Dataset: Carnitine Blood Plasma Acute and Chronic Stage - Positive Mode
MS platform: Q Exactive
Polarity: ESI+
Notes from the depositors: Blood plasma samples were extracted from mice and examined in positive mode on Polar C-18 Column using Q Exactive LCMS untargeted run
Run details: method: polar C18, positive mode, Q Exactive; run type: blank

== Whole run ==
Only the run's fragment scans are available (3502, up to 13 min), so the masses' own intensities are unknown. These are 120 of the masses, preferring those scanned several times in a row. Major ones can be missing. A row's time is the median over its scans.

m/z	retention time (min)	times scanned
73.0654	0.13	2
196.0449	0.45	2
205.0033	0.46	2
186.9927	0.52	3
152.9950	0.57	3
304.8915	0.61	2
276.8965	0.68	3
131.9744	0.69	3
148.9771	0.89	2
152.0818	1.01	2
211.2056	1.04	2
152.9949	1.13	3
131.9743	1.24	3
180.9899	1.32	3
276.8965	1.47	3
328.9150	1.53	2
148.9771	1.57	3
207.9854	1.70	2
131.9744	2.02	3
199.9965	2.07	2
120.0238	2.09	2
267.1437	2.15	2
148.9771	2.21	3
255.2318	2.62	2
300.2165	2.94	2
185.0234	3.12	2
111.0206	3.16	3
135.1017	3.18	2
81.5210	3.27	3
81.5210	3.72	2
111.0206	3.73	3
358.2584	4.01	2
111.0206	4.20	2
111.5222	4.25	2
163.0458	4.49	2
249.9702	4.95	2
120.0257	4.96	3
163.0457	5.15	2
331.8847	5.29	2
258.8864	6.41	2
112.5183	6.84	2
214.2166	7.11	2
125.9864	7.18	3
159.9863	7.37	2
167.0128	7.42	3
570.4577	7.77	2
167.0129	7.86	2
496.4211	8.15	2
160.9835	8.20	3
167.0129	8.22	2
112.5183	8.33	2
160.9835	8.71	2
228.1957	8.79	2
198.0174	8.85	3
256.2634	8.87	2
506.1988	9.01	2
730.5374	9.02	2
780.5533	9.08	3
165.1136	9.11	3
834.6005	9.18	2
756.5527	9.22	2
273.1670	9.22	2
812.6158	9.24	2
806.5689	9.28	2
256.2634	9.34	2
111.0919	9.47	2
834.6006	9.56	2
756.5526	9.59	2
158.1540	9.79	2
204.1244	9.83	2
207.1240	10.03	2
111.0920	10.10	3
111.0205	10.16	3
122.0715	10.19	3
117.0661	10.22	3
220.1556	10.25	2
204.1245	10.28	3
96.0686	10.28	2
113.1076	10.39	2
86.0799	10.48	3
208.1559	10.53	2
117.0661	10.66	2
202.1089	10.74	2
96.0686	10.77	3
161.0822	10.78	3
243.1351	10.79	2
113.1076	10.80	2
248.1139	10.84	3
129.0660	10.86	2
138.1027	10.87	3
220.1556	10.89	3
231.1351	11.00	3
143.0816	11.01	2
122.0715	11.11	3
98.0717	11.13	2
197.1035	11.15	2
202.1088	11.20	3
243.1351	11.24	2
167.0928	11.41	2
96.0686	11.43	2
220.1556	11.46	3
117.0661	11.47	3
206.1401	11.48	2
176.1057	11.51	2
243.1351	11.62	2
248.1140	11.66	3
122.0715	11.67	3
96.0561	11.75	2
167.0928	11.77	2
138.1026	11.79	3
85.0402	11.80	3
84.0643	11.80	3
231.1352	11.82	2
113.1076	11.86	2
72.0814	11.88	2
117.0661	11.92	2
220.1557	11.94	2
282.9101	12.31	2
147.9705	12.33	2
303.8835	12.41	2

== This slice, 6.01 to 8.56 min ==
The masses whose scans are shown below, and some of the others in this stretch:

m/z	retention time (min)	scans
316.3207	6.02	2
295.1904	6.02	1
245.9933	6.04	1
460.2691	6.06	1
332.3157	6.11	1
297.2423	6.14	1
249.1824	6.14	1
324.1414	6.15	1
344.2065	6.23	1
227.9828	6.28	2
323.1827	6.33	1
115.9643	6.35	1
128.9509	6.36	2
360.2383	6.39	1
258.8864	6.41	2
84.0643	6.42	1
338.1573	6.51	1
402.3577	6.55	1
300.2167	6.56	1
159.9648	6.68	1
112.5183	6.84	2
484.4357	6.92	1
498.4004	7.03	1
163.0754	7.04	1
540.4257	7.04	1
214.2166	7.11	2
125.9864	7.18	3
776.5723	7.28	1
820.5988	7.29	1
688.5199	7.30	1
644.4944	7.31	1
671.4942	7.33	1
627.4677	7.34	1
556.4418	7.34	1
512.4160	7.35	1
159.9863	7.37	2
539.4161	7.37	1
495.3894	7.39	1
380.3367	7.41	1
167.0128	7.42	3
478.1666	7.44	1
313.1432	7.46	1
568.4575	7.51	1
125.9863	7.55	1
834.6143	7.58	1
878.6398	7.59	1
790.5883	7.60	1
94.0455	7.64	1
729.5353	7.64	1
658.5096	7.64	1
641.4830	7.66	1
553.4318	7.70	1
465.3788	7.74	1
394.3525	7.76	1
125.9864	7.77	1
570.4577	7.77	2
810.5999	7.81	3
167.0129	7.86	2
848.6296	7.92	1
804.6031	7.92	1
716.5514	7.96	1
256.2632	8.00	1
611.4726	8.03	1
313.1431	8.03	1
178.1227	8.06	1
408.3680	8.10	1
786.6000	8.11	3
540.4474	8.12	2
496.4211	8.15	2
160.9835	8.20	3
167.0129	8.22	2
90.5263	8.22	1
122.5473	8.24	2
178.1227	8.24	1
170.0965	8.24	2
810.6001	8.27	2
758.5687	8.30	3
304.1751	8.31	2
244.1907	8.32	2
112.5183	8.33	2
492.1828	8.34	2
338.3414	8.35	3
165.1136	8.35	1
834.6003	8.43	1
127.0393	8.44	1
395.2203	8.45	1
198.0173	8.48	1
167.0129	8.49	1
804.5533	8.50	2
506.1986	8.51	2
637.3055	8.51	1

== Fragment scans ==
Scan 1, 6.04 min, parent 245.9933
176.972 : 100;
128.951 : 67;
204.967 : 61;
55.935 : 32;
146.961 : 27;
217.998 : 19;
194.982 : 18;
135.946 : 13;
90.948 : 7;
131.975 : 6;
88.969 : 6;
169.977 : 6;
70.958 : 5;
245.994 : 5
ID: Likely inorganic or metal-containing ion. Estimated probability 0.80.

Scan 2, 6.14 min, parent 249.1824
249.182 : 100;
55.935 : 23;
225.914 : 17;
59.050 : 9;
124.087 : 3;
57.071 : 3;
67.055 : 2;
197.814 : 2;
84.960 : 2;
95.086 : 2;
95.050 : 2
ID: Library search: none. No confident formula. Small ions: 124.087 C6H10N3+, 95.086 C7H11+, 67.055 C5H7+, 59.050 C3H7O+, 57.071 C4H9+.

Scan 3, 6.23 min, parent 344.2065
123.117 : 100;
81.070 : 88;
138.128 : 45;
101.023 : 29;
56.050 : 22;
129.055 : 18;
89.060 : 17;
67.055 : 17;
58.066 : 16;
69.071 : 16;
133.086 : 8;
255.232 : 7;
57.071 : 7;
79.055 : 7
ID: C17H30NO6+; most likely C17H29NO6 as [M+H]+. No structure assigned. Estimated probability 0.86.
Assigned peaks: 56.050 C3H6N+; 57.071 C4H9+; 58.066 C3H8N+; 67.055 C5H7+; 69.071 C5H9+; 79.055 C6H7+; 81.070 C6H9+; 89.060 C4H9O2+; 101.023 C4H5O3+; 123.117 C9H15+; 129.055 C6H9O3+; 133.086 C6H13O3+; 138.128 C9H16N+

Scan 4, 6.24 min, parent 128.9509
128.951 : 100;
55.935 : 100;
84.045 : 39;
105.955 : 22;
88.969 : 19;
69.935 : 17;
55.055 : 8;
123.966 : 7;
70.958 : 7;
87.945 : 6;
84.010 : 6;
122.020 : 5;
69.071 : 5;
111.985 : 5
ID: Likely inorganic or metal-containing ion. Estimated probability 0.80.

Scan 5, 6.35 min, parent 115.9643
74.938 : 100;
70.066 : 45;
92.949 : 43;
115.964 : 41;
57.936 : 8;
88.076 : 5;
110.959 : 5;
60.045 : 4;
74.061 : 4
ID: Probably not a sample metabolite as such: nickel adduct ion, NiC2H4NO+. Estimated probability 0.82.

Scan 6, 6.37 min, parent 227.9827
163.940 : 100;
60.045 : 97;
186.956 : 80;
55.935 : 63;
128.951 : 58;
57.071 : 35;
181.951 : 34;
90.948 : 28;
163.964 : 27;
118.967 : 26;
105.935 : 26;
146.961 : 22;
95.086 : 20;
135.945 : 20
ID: Likely inorganic or metal-containing ion. Estimated probability 0.80.

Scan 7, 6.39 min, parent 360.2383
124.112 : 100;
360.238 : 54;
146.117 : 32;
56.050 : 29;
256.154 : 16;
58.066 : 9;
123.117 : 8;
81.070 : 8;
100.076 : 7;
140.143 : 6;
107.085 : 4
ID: C18H34NO6+; most likely C18H33NO6 as [M+H]+. No structure assigned. Estimated probability 0.81.
Assigned peaks: 56.050 C3H6N+; 58.066 C3H8N+; 81.070 C6H9+; 100.076 C5H10NO+; 123.117 C9H15+; 124.112 C8H14N+; 140.143 C9H18N+; 146.117 C7H16NO2+; 256.154 C13H22NO4+; 360.238 precursor
Ranked candidates for C18H33NO6 [M+H]+: CC(C)(O)CON1C(C)(C)CC(OC(=O)CCCC(=O)O)CC1(C)C: 0.21; COC(=O)CCC(=O)OC1CC(C)(C)N(OCC(C)(C)O)C(C)(C)C1: 0.12; not listed: 0.67

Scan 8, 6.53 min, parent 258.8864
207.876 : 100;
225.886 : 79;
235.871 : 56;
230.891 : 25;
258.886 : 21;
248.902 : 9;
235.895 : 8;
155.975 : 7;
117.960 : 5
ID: Probably not a sample metabolite as such: iron adduct ion, Fe2C4H5NO5+. Estimated probability 0.76.

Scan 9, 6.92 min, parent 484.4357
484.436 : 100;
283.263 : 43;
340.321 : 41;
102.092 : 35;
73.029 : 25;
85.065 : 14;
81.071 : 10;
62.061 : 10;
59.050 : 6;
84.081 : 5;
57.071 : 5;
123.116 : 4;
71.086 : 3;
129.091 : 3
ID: Level 4: C29H58NO4+.
Assigned peaks: 57.071 C4H9+; 59.050 C3H7O+; 62.061 C2H8NO+; 71.086 C5H11+; 73.029 C3H5O2+; 81.071 C6H9+; 84.081 C5H10N+; 85.065 C5H9O+; 102.092 C5H12NO+; 123.116 C9H15+; 129.091 C7H13O2+; 283.263 C18H35O2+; 340.321 C21H42NO2+; 484.436 precursor

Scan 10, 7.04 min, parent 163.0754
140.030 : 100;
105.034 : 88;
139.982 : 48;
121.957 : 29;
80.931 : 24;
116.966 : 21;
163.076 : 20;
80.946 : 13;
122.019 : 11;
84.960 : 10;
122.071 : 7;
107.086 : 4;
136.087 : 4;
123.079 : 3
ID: Best ion formula, uncertain: C10H11O2+.

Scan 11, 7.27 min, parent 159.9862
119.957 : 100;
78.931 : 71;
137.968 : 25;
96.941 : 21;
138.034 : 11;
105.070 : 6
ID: Likely inorganic or metal-containing ion. Estimated probability 0.80.

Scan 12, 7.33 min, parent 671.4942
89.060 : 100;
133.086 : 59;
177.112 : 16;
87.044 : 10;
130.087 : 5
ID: Best ion formula, uncertain: C34H71O12+. Estimated probability 0.80. Class: Organooxygen compounds.
Assigned peaks: 87.044 C4H7O2+; 89.060 C4H9O2+; 133.086 C6H13O3+; 177.112 C8H17O4+

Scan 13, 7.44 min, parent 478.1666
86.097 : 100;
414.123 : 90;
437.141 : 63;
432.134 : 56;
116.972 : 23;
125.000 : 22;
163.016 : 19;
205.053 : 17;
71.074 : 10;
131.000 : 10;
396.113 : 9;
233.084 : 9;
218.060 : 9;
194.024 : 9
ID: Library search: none. No confident formula. Small ions: 86.097 C5H12N+.

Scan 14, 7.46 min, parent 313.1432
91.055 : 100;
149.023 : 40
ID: [M+H]+ of C19H20O4; a weak lead is Benzyl butyl phthalate, CCCCOC(=O)c1ccccc1C(=O)OCc1ccccc1 or something close to it. Estimated probability 0.58. Class: Benzene and substituted derivatives.
Assigned peaks: 91.055 C7H7+; 149.023 C8H5O3+

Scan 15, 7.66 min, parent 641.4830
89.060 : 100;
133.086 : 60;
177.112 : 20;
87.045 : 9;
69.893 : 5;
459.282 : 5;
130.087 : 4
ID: C33H69O11+; most likely C33H68O11 as [M+H]+. No structure assigned. Estimated probability 0.77.
Assigned peaks: 87.045 C4H7O2+; 89.060 C4H9O2+; 133.086 C6H13O3+; 177.112 C8H17O4+; 459.282 C20H43O11+
Ranked candidates for C33H68O11 [M+H]+: C13-Alcohol-10-ethoxylate, CCCCCCCCCCCCCOCCOCCOCCOCCOCCOCCOCCOCCOCCOCCO: 0.16; not listed: 0.84

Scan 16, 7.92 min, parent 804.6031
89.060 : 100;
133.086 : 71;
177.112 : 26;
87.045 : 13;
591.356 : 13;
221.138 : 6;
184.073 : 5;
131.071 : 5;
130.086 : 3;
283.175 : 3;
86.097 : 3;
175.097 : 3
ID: Best ion formula, uncertain: C40H86NO14+. Estimated probability 0.50. Class: Organooxygen compounds.
Assigned peaks: 87.045 C4H7O2+; 89.060 C4H9O2+; 131.071 C6H11O3+; 133.086 C6H13O3+; 177.112 C8H17O4+; 221.138 C10H21O5+
Ranked candidates for C40H82O14 [M+NH4]+: CCCCCCCCCCCCCCOCCOCCOCCOCCOCCOCCOCCOCCOCCOCCOCCOCCOCCO: 0.42; not listed: 0.58

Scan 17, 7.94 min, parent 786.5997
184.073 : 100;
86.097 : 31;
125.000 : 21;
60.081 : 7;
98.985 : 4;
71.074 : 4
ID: PC 36:2, C44H84NO8P, [M+H]+; phosphatidylcholine by its class-specific fragments. Only the total of carbons and double bonds is known.
Assigned peaks: 60.081 C3H10N+; 86.097 C5H12N+; 125.000 C2H6O4P+; 184.073 C5H15NO4P+

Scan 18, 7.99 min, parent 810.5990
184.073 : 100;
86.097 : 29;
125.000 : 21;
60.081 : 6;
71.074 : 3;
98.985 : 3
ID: phosphatidylcholine; PC 38:4; C46H84NO8P; [M+H]+.
Assigned peaks: 60.081 C3H10N+; 86.097 C5H12N+; 125.000 C2H6O4P+; 184.073 C5H15NO4P+

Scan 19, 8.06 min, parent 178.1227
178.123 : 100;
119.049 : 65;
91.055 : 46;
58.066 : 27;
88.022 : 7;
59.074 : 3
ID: Composition C11H16NO+; not identified further. Estimated probability 1.00. Class: Benzene and substituted derivatives.
Assigned peaks: 58.066 C3H8N+; 91.055 C7H7+ (loss of C4H9NO); 119.049 C8H7O+ (loss of C3H9N); 178.123 precursor
Ranked candidates for C11H16NO [M]+: (3-formylphenyl)methyl-trimethylazanium, C[N+](C)(C)Cc1cccc(C=O)c1: 0.34; (2-formylphenyl)methyl-trimethylazanium, C[N+](C)(C)Cc1ccccc1C=O: 0.27; trimethyl(phenacyl)azanium, C[N+](C)(C)CC(=O)c1ccccc1: 0.16; (4-formylphenyl)methyl-trimethylazanium, C[N+](C)(C)Cc1ccc(C=O)cc1: 0.04; not listed: 0.19

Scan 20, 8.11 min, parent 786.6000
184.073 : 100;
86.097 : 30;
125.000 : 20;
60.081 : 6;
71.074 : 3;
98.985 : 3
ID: PC 36:2, C44H84NO8P, [M+H]+; phosphatidylcholine by its class-specific fragments. Sum composition; the individual chains are not resolved.
Assigned peaks: 60.081 C3H10N+; 86.097 C5H12N+; 125.000 C2H6O4P+; 184.073 C5H15NO4P+

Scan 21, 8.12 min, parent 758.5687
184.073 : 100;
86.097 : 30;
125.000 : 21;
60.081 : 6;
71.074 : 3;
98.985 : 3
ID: phosphatidylcholine; PC 34:2; C42H80NO8P; [M+H]+. Sum composition; the individual chains are not resolved.
Assigned peaks: 60.081 C3H10N+; 86.097 C5H12N+; 125.000 C2H6O4P+; 184.073 C5H15NO4P+

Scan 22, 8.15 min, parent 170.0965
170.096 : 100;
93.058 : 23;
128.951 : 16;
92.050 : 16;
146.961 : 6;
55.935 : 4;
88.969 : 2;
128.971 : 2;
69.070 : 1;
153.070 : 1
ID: Composition C12H12N+; not identified further. Estimated probability 1.00. Class: Benzene and substituted derivatives.
Assigned peaks: 92.050 C6H6N+ (loss of C6H6); 93.058 C6H7N+•; 153.070 C12H9+ (loss of NH3); 170.096 precursor

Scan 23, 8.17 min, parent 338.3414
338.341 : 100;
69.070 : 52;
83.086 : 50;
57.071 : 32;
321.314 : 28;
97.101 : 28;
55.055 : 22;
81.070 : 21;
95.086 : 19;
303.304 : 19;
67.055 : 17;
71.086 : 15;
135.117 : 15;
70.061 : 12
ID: C22H43NO, [M+H]+: FA 22:1 amide or an isomer (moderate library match). (fatty acid amide).
Assigned peaks: 55.055 C4H7+; 57.071 C4H9+; 67.055 C5H7+; 69.070 C5H9+; 71.086 C5H11+; 81.070 C6H9+; 83.086 C6H11+; 95.086 C7H11+; 97.101 C7H13+; 135.117 C10H15+; 338.341 precursor

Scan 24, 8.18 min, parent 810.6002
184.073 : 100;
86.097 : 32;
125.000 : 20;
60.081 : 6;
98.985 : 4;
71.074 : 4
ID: Fragments are those of a phosphatidylcholine. Mass fits PC 38:4, C46H84NO8P, as [M+H]+.
Assigned peaks: 60.081 C3H10N+; 86.097 C5H12N+; 125.000 C2H6O4P+; 184.073 C5H15NO4P+

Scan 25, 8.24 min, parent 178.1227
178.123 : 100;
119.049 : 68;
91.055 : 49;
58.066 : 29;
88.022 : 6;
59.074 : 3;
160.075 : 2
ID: Composition C11H16NO+; not identified further. Estimated probability 1.00. Class: Benzene and substituted derivatives.
Assigned peaks: 58.066 C3H8N+; 91.055 C7H7+ (loss of C4H9NO); 119.049 C8H7O+ (loss of C3H9N); 178.123 precursor
Ranked candidates for C11H16NO [M]+: (3-formylphenyl)methyl-trimethylazanium, C[N+](C)(C)Cc1cccc(C=O)c1: 0.34; (2-formylphenyl)methyl-trimethylazanium, C[N+](C)(C)Cc1ccccc1C=O: 0.27; trimethyl(phenacyl)azanium, C[N+](C)(C)CC(=O)c1ccccc1: 0.16; (4-formylphenyl)methyl-trimethylazanium, C[N+](C)(C)Cc1ccc(C=O)cc1: 0.04; not listed: 0.19

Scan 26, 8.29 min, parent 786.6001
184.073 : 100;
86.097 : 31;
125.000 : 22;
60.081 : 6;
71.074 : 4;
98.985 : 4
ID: Fragments are those of a phosphatidylcholine. Mass fits PC 36:2, C44H84NO8P, as [M+H]+.
Assigned peaks: 60.081 C3H10N+; 86.097 C5H12N+; 125.000 C2H6O4P+; 184.073 C5H15NO4P+

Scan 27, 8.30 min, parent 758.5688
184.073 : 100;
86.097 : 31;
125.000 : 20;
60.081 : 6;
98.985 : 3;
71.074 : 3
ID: Fragments are those of a phosphatidylcholine. Mass fits PC 34:2, C42H80NO8P, as [M+H]+.
Assigned peaks: 60.081 C3H10N+; 86.097 C5H12N+; 125.000 C2H6O4P+; 184.073 C5H15NO4P+

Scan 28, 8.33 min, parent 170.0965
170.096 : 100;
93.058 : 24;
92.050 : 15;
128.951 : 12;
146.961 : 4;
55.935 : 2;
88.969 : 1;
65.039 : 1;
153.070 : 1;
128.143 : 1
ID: Composition C12H12N+; not identified further. Estimated probability 1.00. Class: Benzene and substituted derivatives.
Assigned peaks: 65.039 C5H5+; 92.050 C6H6N+ (loss of C6H6); 93.058 C6H7N+•; 153.070 C12H9+ (loss of NH3); 170.096 precursor

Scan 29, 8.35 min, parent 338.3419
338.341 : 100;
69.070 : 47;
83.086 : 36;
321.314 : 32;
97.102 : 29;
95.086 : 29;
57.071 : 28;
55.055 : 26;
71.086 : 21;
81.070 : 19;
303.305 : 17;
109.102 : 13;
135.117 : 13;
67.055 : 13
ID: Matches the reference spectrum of FA 22:1 amide: C22H43NO, ion [M+H]+. Class: fatty acid amide.
Assigned peaks: 55.055 C4H7+; 57.071 C4H9+; 69.070 C5H9+; 71.086 C5H11+; 81.070 C6H9+; 83.086 C6H11+; 95.086 C7H11+; 97.102 C7H13+; 109.102 C8H13+; 135.117 C10H15+; 303.305 C22H39+ (loss of H2O + NH3); 338.341 precursor

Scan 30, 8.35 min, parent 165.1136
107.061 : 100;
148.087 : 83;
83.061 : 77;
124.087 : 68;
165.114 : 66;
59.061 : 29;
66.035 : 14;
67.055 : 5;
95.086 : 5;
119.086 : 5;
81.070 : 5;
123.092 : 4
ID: Composition C8H13N4+; not identified further. Estimated probability 1.00.
Assigned peaks: 59.061 C2H7N2+; 66.035 C4H4N+ (loss of C4H9N3); 67.055 C5H7+ (loss of C3H6N4); 81.070 C6H9+ (loss of C2H4N4); 83.061 C4H7N2+ (loss of C4H6N2); 107.061 C6H7N2+ (loss of C2H6N2); 124.087 C6H10N3+ (loss of C2H3N); 148.087 C8H10N3+ (loss of NH3); 165.114 precursor

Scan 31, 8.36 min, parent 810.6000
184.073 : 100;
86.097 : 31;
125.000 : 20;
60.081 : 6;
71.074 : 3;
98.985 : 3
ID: PC 38:4, C46H84NO8P, [M+H]+; phosphatidylcholine by its class-specific fragments.
Assigned peaks: 60.081 C3H10N+; 86.097 C5H12N+; 125.000 C2H6O4P+; 184.073 C5H15NO4P+

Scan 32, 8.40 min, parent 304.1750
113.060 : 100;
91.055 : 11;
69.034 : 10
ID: Composition C14H26NO6+; not identified further. Estimated probability 1.00. Class: Carboxylic acids and derivatives.
Assigned peaks: 69.034 C4H5O+; 91.055 C7H7+; 113.060 C6H9O2+

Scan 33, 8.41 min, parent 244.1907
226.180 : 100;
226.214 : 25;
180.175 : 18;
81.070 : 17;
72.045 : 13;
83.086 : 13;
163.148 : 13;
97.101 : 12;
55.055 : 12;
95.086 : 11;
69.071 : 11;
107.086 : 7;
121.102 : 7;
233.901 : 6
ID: C13H26NO3+; most likely C13H25NO3 as [M+H]+. No structure assigned. Estimated probability 0.85.
Assigned peaks: 55.055 C4H7+; 69.071 C5H9+; 72.045 C3H6NO+; 81.070 C6H9+; 83.086 C6H11+; 95.086 C7H11+; 97.101 C7H13+; 107.086 C8H11+; 121.102 C9H13+; 163.148 C12H19+; 180.175 C12H22N+ (loss of CH2O2 + H2O); 226.180 C13H24NO2+ (loss of H2O)
Ranked candidates for C13H25NO3 [M+H]+: CN(C)C(=O)CCCCCCCCCC(=O)O (in silico): 0.09; N-Undecanoylglycine, CCCCCCCCCCC(=O)NCC(=O)O: 0.04; 12-formamidododecanoic acid, O=CNCCCCCCCCCCCC(=O)O: 0.04; 12-(methylamino)-12-oxododecanoic acid, CNC(=O)CCCCCCCCCCC(=O)O: 0.03; not listed: 0.80

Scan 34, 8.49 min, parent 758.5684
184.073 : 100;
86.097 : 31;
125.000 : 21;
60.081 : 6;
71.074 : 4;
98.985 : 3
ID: Lipid: PC 34:2 (C42H80NO8P, [M+H]+).
Assigned peaks: 60.081 C3H10N+; 86.097 C5H12N+; 125.000 C2H6O4P+; 184.073 C5H15NO4P+

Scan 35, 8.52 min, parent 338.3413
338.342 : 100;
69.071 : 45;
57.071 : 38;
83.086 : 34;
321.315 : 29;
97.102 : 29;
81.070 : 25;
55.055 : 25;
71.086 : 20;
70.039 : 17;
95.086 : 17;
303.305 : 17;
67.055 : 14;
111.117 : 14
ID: FA 22:1 amide, C22H43NO, [M+H]+ (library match). Double-bond position and branching are not determined. Class: fatty acid amide.
Assigned peaks: 55.055 C4H7+; 57.071 C4H9+; 67.055 C5H7+; 69.071 C5H9+; 71.086 C5H11+; 81.070 C6H9+; 83.086 C6H11+; 95.086 C7H11+; 97.102 C7H13+; 111.117 C8H15+; 303.305 C22H39+ (loss of H2O + NH3); 321.315 C22H41O+ (loss of NH3); 338.342 precursor

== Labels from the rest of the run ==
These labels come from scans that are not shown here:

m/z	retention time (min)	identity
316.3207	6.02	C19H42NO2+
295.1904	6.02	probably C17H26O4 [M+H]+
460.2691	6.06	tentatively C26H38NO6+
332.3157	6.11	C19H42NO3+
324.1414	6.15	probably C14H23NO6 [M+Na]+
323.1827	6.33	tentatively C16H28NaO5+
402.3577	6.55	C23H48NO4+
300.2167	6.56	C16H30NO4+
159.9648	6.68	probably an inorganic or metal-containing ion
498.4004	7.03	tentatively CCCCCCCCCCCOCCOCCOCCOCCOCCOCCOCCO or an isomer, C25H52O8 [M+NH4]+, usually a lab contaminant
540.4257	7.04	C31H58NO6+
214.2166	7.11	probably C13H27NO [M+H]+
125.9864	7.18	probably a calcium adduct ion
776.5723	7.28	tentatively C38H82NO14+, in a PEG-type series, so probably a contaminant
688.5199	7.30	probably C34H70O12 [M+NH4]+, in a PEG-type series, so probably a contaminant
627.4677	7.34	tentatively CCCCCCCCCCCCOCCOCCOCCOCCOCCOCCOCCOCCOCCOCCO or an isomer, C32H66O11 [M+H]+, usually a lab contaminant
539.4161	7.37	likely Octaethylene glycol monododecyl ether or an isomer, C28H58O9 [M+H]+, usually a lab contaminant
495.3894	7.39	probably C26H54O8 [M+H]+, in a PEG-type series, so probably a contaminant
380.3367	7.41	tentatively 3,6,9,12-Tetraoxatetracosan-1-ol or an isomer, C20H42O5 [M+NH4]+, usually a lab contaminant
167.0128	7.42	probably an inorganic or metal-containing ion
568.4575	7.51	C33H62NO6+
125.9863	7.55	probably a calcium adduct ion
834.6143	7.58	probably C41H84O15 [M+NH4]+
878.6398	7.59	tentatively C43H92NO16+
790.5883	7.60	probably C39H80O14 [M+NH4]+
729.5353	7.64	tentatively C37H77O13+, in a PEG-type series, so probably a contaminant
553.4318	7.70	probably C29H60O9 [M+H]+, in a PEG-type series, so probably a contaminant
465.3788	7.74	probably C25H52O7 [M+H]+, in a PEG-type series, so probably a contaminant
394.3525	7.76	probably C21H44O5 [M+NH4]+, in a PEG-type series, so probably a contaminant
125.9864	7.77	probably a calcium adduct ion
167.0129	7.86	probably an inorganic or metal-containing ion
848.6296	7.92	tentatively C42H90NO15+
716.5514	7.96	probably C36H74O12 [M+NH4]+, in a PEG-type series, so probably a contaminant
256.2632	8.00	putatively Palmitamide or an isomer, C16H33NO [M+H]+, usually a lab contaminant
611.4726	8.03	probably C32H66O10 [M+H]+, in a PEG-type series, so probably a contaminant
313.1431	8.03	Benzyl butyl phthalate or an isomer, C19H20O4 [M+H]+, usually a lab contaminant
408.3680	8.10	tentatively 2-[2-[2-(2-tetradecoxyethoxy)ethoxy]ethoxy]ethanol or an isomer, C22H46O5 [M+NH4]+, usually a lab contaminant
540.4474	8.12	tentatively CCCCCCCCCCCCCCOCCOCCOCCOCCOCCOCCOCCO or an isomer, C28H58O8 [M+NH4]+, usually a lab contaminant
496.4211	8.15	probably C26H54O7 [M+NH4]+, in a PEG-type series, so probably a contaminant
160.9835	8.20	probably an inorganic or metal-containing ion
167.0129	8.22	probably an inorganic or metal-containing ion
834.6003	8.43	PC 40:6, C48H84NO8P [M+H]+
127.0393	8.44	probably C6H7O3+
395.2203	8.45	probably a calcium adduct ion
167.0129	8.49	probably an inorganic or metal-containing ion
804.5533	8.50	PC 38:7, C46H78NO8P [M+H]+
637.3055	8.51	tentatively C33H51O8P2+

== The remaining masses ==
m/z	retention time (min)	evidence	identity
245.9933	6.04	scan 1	probably an inorganic or metal-containing ion
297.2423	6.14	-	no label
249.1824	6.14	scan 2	no label
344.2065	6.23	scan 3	probably C17H29NO6 [M+H]+
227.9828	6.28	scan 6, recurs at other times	probably an inorganic or metal-containing ion (perhaps background, or a peak's tail)
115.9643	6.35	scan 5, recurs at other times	probably a nickel adduct ion (perhaps background, or a peak's tail)
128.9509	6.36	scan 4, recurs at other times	probably an inorganic or metal-containing ion (perhaps background, or a peak's tail)
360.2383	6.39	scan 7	probably C18H33NO6 [M+H]+
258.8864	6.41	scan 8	probably an iron adduct ion
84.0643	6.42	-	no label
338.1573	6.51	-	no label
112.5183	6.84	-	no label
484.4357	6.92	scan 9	C29H58NO4+
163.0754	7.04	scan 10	tentatively C10H11O2+
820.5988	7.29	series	likely an ethoxylated polymer, in a series 44.026 Da apart in neutral mass
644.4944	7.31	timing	probably [M+NH4]+ of the molecule that gives 627.4677 (tentatively CCCCCCCCCCCCOCCOCCOCCOCCOCCOCCOCCOCCOCCOCCO or an isomer), usually a lab contaminant
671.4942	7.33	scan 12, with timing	probably [M+H]+ of the molecule that gives 688.5199 (C34H70O12), in a PEG-type series, so probably a contaminant
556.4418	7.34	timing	probably [M+NH4]+ of the molecule that gives 539.4161 (likely Octaethylene glycol monododecyl ether or an isomer), usually a lab contaminant
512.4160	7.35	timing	probably [M+NH4]+ of the molecule that gives 495.3894 (C26H54O8), in a PEG-type series, so probably a contaminant
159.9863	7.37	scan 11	probably an inorganic or metal-containing ion
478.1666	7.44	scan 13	no label
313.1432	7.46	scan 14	tentatively Benzyl butyl phthalate or an isomer, C19H20O4 [M+H]+, usually a lab contaminant
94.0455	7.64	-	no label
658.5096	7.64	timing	probably [M+NH4]+ of the molecule that gives 641.4830 (C33H68O11), in a PEG-type series, so probably a contaminant
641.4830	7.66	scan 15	probably C33H68O11 [M+H]+, in a PEG-type series, so probably a contaminant
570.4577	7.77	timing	probably [M+NH4]+ of the molecule that gives 553.4318 (C29H60O9), in a PEG-type series, so probably a contaminant
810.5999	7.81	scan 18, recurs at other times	PC 38:4, C46H84NO8P [M+H]+ (perhaps background, or a peak's tail)
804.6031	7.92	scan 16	tentatively C40H86NO14+
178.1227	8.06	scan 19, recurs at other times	C11H16NO+ (perhaps background, or a peak's tail)
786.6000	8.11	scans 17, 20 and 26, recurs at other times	PC 36:2, C44H84NO8P [M+H]+ (perhaps background, or a peak's tail)
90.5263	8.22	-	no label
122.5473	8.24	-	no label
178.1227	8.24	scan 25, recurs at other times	C11H16NO+ (perhaps background, or a peak's tail)
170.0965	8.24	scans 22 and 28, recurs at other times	C12H12N+ (perhaps background, or a peak's tail)
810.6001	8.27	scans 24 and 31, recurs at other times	PC 38:4, C46H84NO8P [M+H]+ (perhaps background, or a peak's tail)
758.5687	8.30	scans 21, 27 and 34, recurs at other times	PC 34:2, C42H80NO8P [M+H]+ (perhaps background, or a peak's tail)
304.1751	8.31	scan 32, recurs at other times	C14H26NO6+ (perhaps background, or a peak's tail)
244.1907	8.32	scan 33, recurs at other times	probably C13H25NO3 [M+H]+ (perhaps background, or a peak's tail)
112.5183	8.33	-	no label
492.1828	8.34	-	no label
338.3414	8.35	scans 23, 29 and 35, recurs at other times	putatively FA 22:1 amide, C22H43NO [M+H]+, usually a lab contaminant (perhaps background, or a peak's tail)
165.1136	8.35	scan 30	C8H13N4+
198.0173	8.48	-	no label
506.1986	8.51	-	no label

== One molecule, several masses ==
- At 7.30 min, 2 masses probably come from one molecule, C34H70O12, in a PEG-type series, so probably a contaminant: 688.5199 [M+NH4]+ and 671.4942 [M+H]+.
- At 7.34 min, 2 masses probably come from one molecule, tentatively CCCCCCCCCCCCOCCOCCOCCOCCOCCOCCOCCOCCOCCOCCO or an isomer (C32H66O11), usually a lab contaminant: 627.4677 [M+H]+ and 644.4944 [M+NH4]+.
- At 7.37 min, 2 masses probably come from one molecule, likely Octaethylene glycol monododecyl ether or an isomer (C28H58O9), usually a lab contaminant: 539.4161 [M+H]+ and 556.4418 [M+NH4]+.
- At 7.39 min, 2 masses probably come from one molecule, C26H54O8, in a PEG-type series, so probably a contaminant: 495.3894 [M+H]+ and 512.4160 [M+NH4]+.
- At 7.66 min, 2 masses probably come from one molecule, C33H68O11, in a PEG-type series, so probably a contaminant: 641.4830 [M+H]+ and 658.5096 [M+NH4]+.
- At 7.70 min, 2 masses probably come from one molecule, C29H60O9, in a PEG-type series, so probably a contaminant: 553.4318 [M+H]+ and 570.4577 [M+NH4]+.